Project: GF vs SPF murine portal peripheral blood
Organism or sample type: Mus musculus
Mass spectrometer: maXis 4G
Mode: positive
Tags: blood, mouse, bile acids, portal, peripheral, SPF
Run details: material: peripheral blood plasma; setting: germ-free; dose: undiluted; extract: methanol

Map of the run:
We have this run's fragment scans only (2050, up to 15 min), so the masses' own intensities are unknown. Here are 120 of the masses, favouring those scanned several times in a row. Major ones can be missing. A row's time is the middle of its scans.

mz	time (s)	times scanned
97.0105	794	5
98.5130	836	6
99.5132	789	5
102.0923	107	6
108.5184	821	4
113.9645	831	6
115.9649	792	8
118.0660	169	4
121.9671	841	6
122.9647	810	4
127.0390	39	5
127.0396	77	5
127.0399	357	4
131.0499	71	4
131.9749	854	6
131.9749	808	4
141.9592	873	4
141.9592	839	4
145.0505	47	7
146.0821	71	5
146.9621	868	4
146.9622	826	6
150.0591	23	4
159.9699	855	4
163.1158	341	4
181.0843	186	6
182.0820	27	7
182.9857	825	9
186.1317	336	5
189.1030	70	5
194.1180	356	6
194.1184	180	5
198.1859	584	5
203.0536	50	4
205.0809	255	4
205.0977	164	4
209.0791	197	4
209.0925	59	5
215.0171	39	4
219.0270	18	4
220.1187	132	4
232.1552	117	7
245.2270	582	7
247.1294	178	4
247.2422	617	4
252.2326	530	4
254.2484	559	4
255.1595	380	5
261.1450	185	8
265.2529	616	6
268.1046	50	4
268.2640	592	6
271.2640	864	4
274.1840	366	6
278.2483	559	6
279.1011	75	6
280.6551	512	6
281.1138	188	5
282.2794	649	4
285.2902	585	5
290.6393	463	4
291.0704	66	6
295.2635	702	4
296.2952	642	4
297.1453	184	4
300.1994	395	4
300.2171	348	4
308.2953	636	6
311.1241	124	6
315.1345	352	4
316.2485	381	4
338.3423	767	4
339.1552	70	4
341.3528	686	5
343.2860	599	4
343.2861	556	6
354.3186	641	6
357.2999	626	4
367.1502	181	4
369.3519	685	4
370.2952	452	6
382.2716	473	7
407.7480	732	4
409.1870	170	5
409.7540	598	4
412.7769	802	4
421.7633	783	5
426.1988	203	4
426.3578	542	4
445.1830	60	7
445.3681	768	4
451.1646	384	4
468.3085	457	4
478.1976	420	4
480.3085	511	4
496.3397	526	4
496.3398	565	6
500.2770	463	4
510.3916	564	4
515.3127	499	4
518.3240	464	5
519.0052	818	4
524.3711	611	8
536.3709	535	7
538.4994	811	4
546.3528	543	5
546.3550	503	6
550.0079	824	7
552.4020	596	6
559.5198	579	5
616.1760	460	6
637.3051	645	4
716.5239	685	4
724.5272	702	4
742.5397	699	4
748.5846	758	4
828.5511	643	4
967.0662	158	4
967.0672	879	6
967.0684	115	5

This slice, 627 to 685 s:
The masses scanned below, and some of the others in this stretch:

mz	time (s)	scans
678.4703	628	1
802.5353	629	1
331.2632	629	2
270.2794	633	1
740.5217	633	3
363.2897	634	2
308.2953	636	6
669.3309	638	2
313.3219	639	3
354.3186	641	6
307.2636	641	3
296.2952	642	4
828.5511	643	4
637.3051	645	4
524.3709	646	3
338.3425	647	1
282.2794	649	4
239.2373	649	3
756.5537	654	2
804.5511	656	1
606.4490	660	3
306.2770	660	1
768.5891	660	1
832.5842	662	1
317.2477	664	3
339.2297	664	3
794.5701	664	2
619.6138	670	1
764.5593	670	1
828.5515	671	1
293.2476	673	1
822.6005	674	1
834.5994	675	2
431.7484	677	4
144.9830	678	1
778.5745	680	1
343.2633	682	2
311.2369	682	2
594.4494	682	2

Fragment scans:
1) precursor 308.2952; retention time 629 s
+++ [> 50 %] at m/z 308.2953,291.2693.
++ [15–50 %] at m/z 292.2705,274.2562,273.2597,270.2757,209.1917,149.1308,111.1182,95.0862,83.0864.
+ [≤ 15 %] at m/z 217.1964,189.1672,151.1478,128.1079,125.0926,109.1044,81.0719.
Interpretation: A weak lead: FA 20:2 amide, C20H37NO, [M+H]+.
Assigned peaks:
- m/z 308.2953 C20H38NO+ (precursor)
- m/z 291.2693 C20H35O+
- m/z 273.2597 C20H33+
- m/z 209.1917 C14H25O+
- m/z 128.1079 C7H14NO+
- m/z 111.1182 C8H15+
- m/z 95.0862 C7H11+
- m/z 83.0864 C6H11+

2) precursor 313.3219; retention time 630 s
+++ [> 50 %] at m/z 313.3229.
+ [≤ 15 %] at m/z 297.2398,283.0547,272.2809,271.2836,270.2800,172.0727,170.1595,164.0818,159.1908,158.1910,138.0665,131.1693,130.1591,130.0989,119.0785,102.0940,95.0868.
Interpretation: Tentative composition C19H41N2O+.
Assigned peaks:
- m/z 313.3229 C19H41N2O+ (precursor)
- m/z 270.2800 C17H36NO+
- m/z 158.1910 C10H24N+
- m/z 130.1591 C8H20N+
- m/z 95.0868 C7H11+

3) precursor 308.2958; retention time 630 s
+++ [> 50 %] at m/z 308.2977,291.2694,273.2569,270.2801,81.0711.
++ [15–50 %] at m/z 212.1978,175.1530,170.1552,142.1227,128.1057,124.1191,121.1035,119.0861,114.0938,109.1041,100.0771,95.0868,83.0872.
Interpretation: A weak lead: FA 20:2 amide, C20H37NO, [M+H]+.

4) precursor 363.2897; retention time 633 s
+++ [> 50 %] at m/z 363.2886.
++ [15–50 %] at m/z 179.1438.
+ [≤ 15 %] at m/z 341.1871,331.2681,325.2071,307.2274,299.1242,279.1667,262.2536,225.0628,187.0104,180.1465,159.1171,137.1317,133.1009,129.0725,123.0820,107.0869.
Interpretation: Small ions: 159.1171 C12H15+.

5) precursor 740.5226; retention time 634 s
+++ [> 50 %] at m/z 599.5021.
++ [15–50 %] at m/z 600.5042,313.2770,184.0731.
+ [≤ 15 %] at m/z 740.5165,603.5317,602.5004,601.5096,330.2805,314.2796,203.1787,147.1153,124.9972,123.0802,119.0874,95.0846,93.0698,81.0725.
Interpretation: The ion is C41H75NO8P+. A better scan would help confirm this.

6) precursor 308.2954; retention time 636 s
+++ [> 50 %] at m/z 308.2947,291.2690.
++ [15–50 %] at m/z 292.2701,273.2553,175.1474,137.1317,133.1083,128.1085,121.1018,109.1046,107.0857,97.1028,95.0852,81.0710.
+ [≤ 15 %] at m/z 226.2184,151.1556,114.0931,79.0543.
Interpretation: Probably FA 20:2 amide, C20H37NO, as [M+H]+.
Assigned peaks:
- m/z 308.2947 C20H38NO+ (precursor)
- m/z 291.2690 C20H35O+
- m/z 226.2184 C14H28NO+
- m/z 128.1085 C7H14NO+
- m/z 121.1018 C9H13+
- m/z 107.0857 C8H11+
- m/z 95.0852 C7H11+
- m/z 81.0710 C6H9+
- m/z 79.0543 C6H7+

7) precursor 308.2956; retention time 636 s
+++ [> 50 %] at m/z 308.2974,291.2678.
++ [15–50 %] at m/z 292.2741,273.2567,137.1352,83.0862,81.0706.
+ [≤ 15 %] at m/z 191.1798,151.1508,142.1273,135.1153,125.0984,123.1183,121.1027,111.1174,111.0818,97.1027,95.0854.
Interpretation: Tentative composition C20H38NO+.

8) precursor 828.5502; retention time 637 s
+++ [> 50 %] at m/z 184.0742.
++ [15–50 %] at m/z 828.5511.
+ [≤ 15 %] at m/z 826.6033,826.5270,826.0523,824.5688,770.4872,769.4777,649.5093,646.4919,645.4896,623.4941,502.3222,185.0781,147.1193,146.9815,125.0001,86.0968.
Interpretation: Tentative composition C46H80NNaO8P+. Likely class: Glycerophospholipids.
Assigned peaks:
- m/z 828.5511 C46H80NNaO8P+ (precursor)
- m/z 86.0968 C5H12N+

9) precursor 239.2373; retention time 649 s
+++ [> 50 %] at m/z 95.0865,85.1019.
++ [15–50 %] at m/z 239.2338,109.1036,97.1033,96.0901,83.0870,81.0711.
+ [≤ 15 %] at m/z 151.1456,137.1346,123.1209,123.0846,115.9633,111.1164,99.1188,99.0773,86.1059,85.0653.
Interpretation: C16H31O+; most likely C16H32O2 as [M+H-H2O]+. No structure assigned. A better scan would help confirm this.
Assigned peaks:
- m/z 95.0865 C7H11+
- m/z 85.1019 C6H13+
- m/z 85.0653 C5H9O+
- m/z 83.0870 C6H11+
- m/z 81.0711 C6H9+
Possible structures for C16H32O2 [M+H-H2O]+ (probability):
- Palmitic acid, CCCCCCCCCCCCCCCC(=O)O: 42%
- 2,3-dimethyltetradecanoic acid, CCCCCCCCCCCC(C)C(C)C(=O)O: 3%
- other: 55%

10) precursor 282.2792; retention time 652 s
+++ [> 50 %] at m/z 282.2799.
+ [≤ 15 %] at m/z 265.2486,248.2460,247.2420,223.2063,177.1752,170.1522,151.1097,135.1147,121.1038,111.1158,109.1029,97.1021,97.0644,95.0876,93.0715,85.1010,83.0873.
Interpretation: The ion is C18H36NO+.

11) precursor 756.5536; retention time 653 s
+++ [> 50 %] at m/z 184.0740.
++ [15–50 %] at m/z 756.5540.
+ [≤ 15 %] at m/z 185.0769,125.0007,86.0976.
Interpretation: C42H79NO8P+; most likely C42H78NO8P as [M+H]+. No structure assigned. Likely class: Glycerophospholipids.
Assigned peaks:
- m/z 756.5540 C42H79NO8P+ (precursor)
- m/z 184.0740 C5H15NO4P+
- m/z 125.0007 C2H6O4P+

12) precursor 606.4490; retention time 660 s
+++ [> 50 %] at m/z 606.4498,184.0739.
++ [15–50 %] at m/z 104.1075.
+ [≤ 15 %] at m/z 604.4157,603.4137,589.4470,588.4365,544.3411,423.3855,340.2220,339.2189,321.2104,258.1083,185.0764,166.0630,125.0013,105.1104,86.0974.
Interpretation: lysophosphatidylcholine; LPC 24:1; C32H64NO7P; [M+H]+.
Assigned peaks:
- m/z 606.4498 C32H65NO7P+ (precursor)
- m/z 184.0739 C5H15NO4P+
- m/z 125.0013 C2H6O4P+
- m/z 104.1075 C5H14NO+
- m/z 86.0974 C5H12N+

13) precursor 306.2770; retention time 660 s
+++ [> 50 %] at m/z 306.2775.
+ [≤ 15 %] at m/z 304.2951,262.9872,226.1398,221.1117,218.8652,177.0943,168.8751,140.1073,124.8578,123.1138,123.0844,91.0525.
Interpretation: Tentative composition C18H37NNaO+. Another ion of the same compound would help confirm this.

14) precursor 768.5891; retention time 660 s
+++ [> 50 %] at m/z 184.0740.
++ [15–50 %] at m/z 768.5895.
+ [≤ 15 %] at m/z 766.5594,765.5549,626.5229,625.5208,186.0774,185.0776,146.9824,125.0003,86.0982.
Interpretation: Lipid: PC O-36:4 (C44H82NO7P, [M+H]+). Only the total of carbons and double bonds is known.
Assigned peaks:
- m/z 768.5895 C44H83NO7P+ (precursor)
- m/z 184.0740 C5H15NO4P+
- m/z 125.0003 C2H6O4P+

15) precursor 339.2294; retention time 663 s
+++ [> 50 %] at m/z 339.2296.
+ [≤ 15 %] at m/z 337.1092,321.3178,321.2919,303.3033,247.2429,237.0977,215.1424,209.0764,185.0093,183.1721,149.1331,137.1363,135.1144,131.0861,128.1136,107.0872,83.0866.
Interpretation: Tentative composition C21H32NaO2+. A better scan would help confirm this.

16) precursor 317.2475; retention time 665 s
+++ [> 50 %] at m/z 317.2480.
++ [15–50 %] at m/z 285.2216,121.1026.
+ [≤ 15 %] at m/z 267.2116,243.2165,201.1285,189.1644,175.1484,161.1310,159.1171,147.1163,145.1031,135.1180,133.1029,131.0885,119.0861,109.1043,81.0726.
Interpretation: A weak lead: FA 20:5 methyl ester, C21H32O2, [M+H]+.

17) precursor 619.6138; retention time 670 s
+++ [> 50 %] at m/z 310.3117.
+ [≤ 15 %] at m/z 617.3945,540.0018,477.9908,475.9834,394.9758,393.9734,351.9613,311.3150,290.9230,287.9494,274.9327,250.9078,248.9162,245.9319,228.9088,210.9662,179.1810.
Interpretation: Tentative composition C40H79N2O2+.
Assigned peaks:
- m/z 310.3117 C20H40NO+
- m/z 179.1810 C13H23+

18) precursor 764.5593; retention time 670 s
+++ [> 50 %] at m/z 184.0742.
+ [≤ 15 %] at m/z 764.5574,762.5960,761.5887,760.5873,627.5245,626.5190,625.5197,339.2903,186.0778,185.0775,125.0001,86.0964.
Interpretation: [M+H]+ of PC O-36:6, C44H78NO7P (rule-based lipid annotation).
Assigned peaks:
- m/z 764.5574 C44H79NO7P+ (precursor)
- m/z 184.0742 C5H15NO4P+
- m/z 125.0001 C2H6O4P+

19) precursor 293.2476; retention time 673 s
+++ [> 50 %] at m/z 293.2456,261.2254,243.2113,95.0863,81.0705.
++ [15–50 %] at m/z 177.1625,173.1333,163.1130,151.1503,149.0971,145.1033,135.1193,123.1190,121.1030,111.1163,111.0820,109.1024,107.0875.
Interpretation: Small ions: 163.1130 C11H15O+, 149.0971 C10H13O+, 109.1024 C8H13+, 95.0863 C7H11+, 81.0705 C6H9+.

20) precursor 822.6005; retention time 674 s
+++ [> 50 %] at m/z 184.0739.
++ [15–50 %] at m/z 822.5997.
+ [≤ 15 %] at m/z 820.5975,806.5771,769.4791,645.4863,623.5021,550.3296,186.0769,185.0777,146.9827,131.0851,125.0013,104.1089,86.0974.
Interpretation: C47H85NO8P+; most likely C47H84NO8P as [M+H]+. No structure assigned.
Assigned peaks:
- m/z 645.4863 C36H70O7P+
- m/z 184.0739 C5H15NO4P+
- m/z 125.0013 C2H6O4P+
- m/z 86.0974 C5H12N+

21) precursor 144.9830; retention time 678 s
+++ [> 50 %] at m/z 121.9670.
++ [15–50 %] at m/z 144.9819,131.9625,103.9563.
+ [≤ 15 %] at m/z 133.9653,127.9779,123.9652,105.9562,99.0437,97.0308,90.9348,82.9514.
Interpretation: Likely inorganic or metal-containing ion.

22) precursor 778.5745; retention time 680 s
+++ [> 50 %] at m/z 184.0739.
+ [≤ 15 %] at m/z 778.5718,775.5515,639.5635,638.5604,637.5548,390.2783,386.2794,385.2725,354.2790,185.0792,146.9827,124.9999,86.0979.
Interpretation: The ion is C45H81NO7P+.
Assigned peaks:
- m/z 778.5718 C45H81NO7P+ (precursor)
- m/z 184.0739 C5H15NO4P+
- m/z 124.9999 C2H6O4P+

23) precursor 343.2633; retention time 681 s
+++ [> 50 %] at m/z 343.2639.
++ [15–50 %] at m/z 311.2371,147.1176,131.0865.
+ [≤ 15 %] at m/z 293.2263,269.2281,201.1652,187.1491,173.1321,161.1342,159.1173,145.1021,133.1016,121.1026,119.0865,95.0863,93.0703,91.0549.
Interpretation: Tentative composition C23H35O2+.
Assigned peaks:
- m/z 343.2639 C23H35O2+ (precursor)
- m/z 269.2281 C20H29+
- m/z 201.1652 C15H21+
- m/z 187.1491 C14H19+
- m/z 161.1342 C12H17+
- m/z 159.1173 C12H15+
- m/z 147.1176 C11H15+
- m/z 145.1021 C11H13+
- m/z 133.1016 C10H13+
- m/z 131.0865 C10H11+
- m/z 121.1026 C9H13+
- m/z 119.0865 C9H11+
- m/z 95.0863 C7H11+
- m/z 93.0703 C7H9+
- m/z 91.0549 C7H7+

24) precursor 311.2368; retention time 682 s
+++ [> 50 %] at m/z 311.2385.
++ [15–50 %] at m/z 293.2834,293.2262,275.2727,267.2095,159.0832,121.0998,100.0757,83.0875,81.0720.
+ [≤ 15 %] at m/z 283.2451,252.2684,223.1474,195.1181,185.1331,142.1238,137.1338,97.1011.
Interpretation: Small ions: 137.1338 C10H17+, 97.1011 C7H13+.

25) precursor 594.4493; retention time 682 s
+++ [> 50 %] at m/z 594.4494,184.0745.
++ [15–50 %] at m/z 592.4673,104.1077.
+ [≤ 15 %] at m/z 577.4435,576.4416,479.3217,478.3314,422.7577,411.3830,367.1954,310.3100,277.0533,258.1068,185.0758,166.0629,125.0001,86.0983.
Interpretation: [M+H]+ of LPC 23:0, C31H64NO7P (rule-based lipid annotation).
Assigned peaks:
- m/z 594.4494 C31H65NO7P+ (precursor)
- m/z 576.4416 C31H63NO6P+
- m/z 478.3314 C24H49NO6P+
- m/z 184.0745 C5H15NO4P+
- m/z 125.0001 C2H6O4P+
- m/z 104.1077 C5H14NO+

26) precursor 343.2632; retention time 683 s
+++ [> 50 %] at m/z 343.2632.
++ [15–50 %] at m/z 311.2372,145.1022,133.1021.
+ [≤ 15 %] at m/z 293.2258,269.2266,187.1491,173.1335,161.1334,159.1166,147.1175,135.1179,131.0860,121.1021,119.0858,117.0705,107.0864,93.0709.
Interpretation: Tentative composition C23H35O2+.
Assigned peaks:
- m/z 343.2632 C23H35O2+ (precursor)
- m/z 187.1491 C14H19+
- m/z 173.1335 C13H17+
- m/z 161.1334 C12H17+
- m/z 147.1175 C11H15+
- m/z 145.1022 C11H13+
- m/z 135.1179 C10H15+
- m/z 133.1021 C10H13+
- m/z 131.0860 C10H11+
- m/z 121.1021 C9H13+
- m/z 119.0858 C9H11+
- m/z 117.0705 C9H9+
- m/z 107.0864 C8H11+
- m/z 93.0709 C7H9+

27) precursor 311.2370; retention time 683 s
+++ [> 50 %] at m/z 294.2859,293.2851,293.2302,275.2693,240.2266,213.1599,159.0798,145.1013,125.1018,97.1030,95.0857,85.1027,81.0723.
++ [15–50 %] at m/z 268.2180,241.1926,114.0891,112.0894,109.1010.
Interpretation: Tentative composition C22H31O+. Possibly formed in the source.

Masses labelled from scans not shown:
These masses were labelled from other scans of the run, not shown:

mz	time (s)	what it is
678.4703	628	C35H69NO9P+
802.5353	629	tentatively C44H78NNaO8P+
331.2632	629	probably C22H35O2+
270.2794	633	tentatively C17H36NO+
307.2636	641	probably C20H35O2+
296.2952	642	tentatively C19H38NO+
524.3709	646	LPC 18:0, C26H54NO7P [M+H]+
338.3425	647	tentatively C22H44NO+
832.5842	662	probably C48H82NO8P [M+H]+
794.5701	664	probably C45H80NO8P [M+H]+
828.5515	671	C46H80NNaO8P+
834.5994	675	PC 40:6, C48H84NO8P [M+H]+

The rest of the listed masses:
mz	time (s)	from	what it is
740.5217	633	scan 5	probably C41H75NO8P+
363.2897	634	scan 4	unassigned
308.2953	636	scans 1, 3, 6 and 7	likely FA 20:2 amide, C20H37NO [M+H]+
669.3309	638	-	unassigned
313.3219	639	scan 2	tentatively C19H41N2O+
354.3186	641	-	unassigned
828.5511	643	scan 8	tentatively C46H80NNaO8P+
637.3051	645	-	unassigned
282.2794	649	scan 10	probably C18H36NO+
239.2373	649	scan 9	probably C16H32O2 [M+H-H2O]+
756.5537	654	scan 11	probably C42H78NO8P [M+H]+
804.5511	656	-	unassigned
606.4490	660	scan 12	LPC 24:1, C32H64NO7P [M+H]+
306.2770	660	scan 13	tentatively C18H37NNaO+
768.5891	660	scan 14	PC O-36:4, C44H82NO7P [M+H]+
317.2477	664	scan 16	tentatively FA 20:5 methyl ester, C21H32O2 [M+H]+
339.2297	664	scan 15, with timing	probably [M+Na]+ of the molecule that gives 317.2477 (tentatively FA 20:5 methyl ester)
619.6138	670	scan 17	tentatively C40H79N2O2+
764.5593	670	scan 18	PC O-36:6, C44H78NO7P [M+H]+
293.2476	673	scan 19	unassigned
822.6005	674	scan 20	probably C47H84NO8P [M+H]+
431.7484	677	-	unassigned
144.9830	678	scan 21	probably an inorganic or metal-containing ion
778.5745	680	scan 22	C45H81NO7P+
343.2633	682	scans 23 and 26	tentatively C23H35O2+
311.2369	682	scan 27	tentatively C22H31O+
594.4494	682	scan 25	LPC 23:0, C31H64NO7P [M+H]+

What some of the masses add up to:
- At 664 s, 2 masses probably come from one molecule, tentatively FA 20:5 methyl ester (C21H32O2): 317.2477 [M+H]+ and 339.2297 [M+Na]+.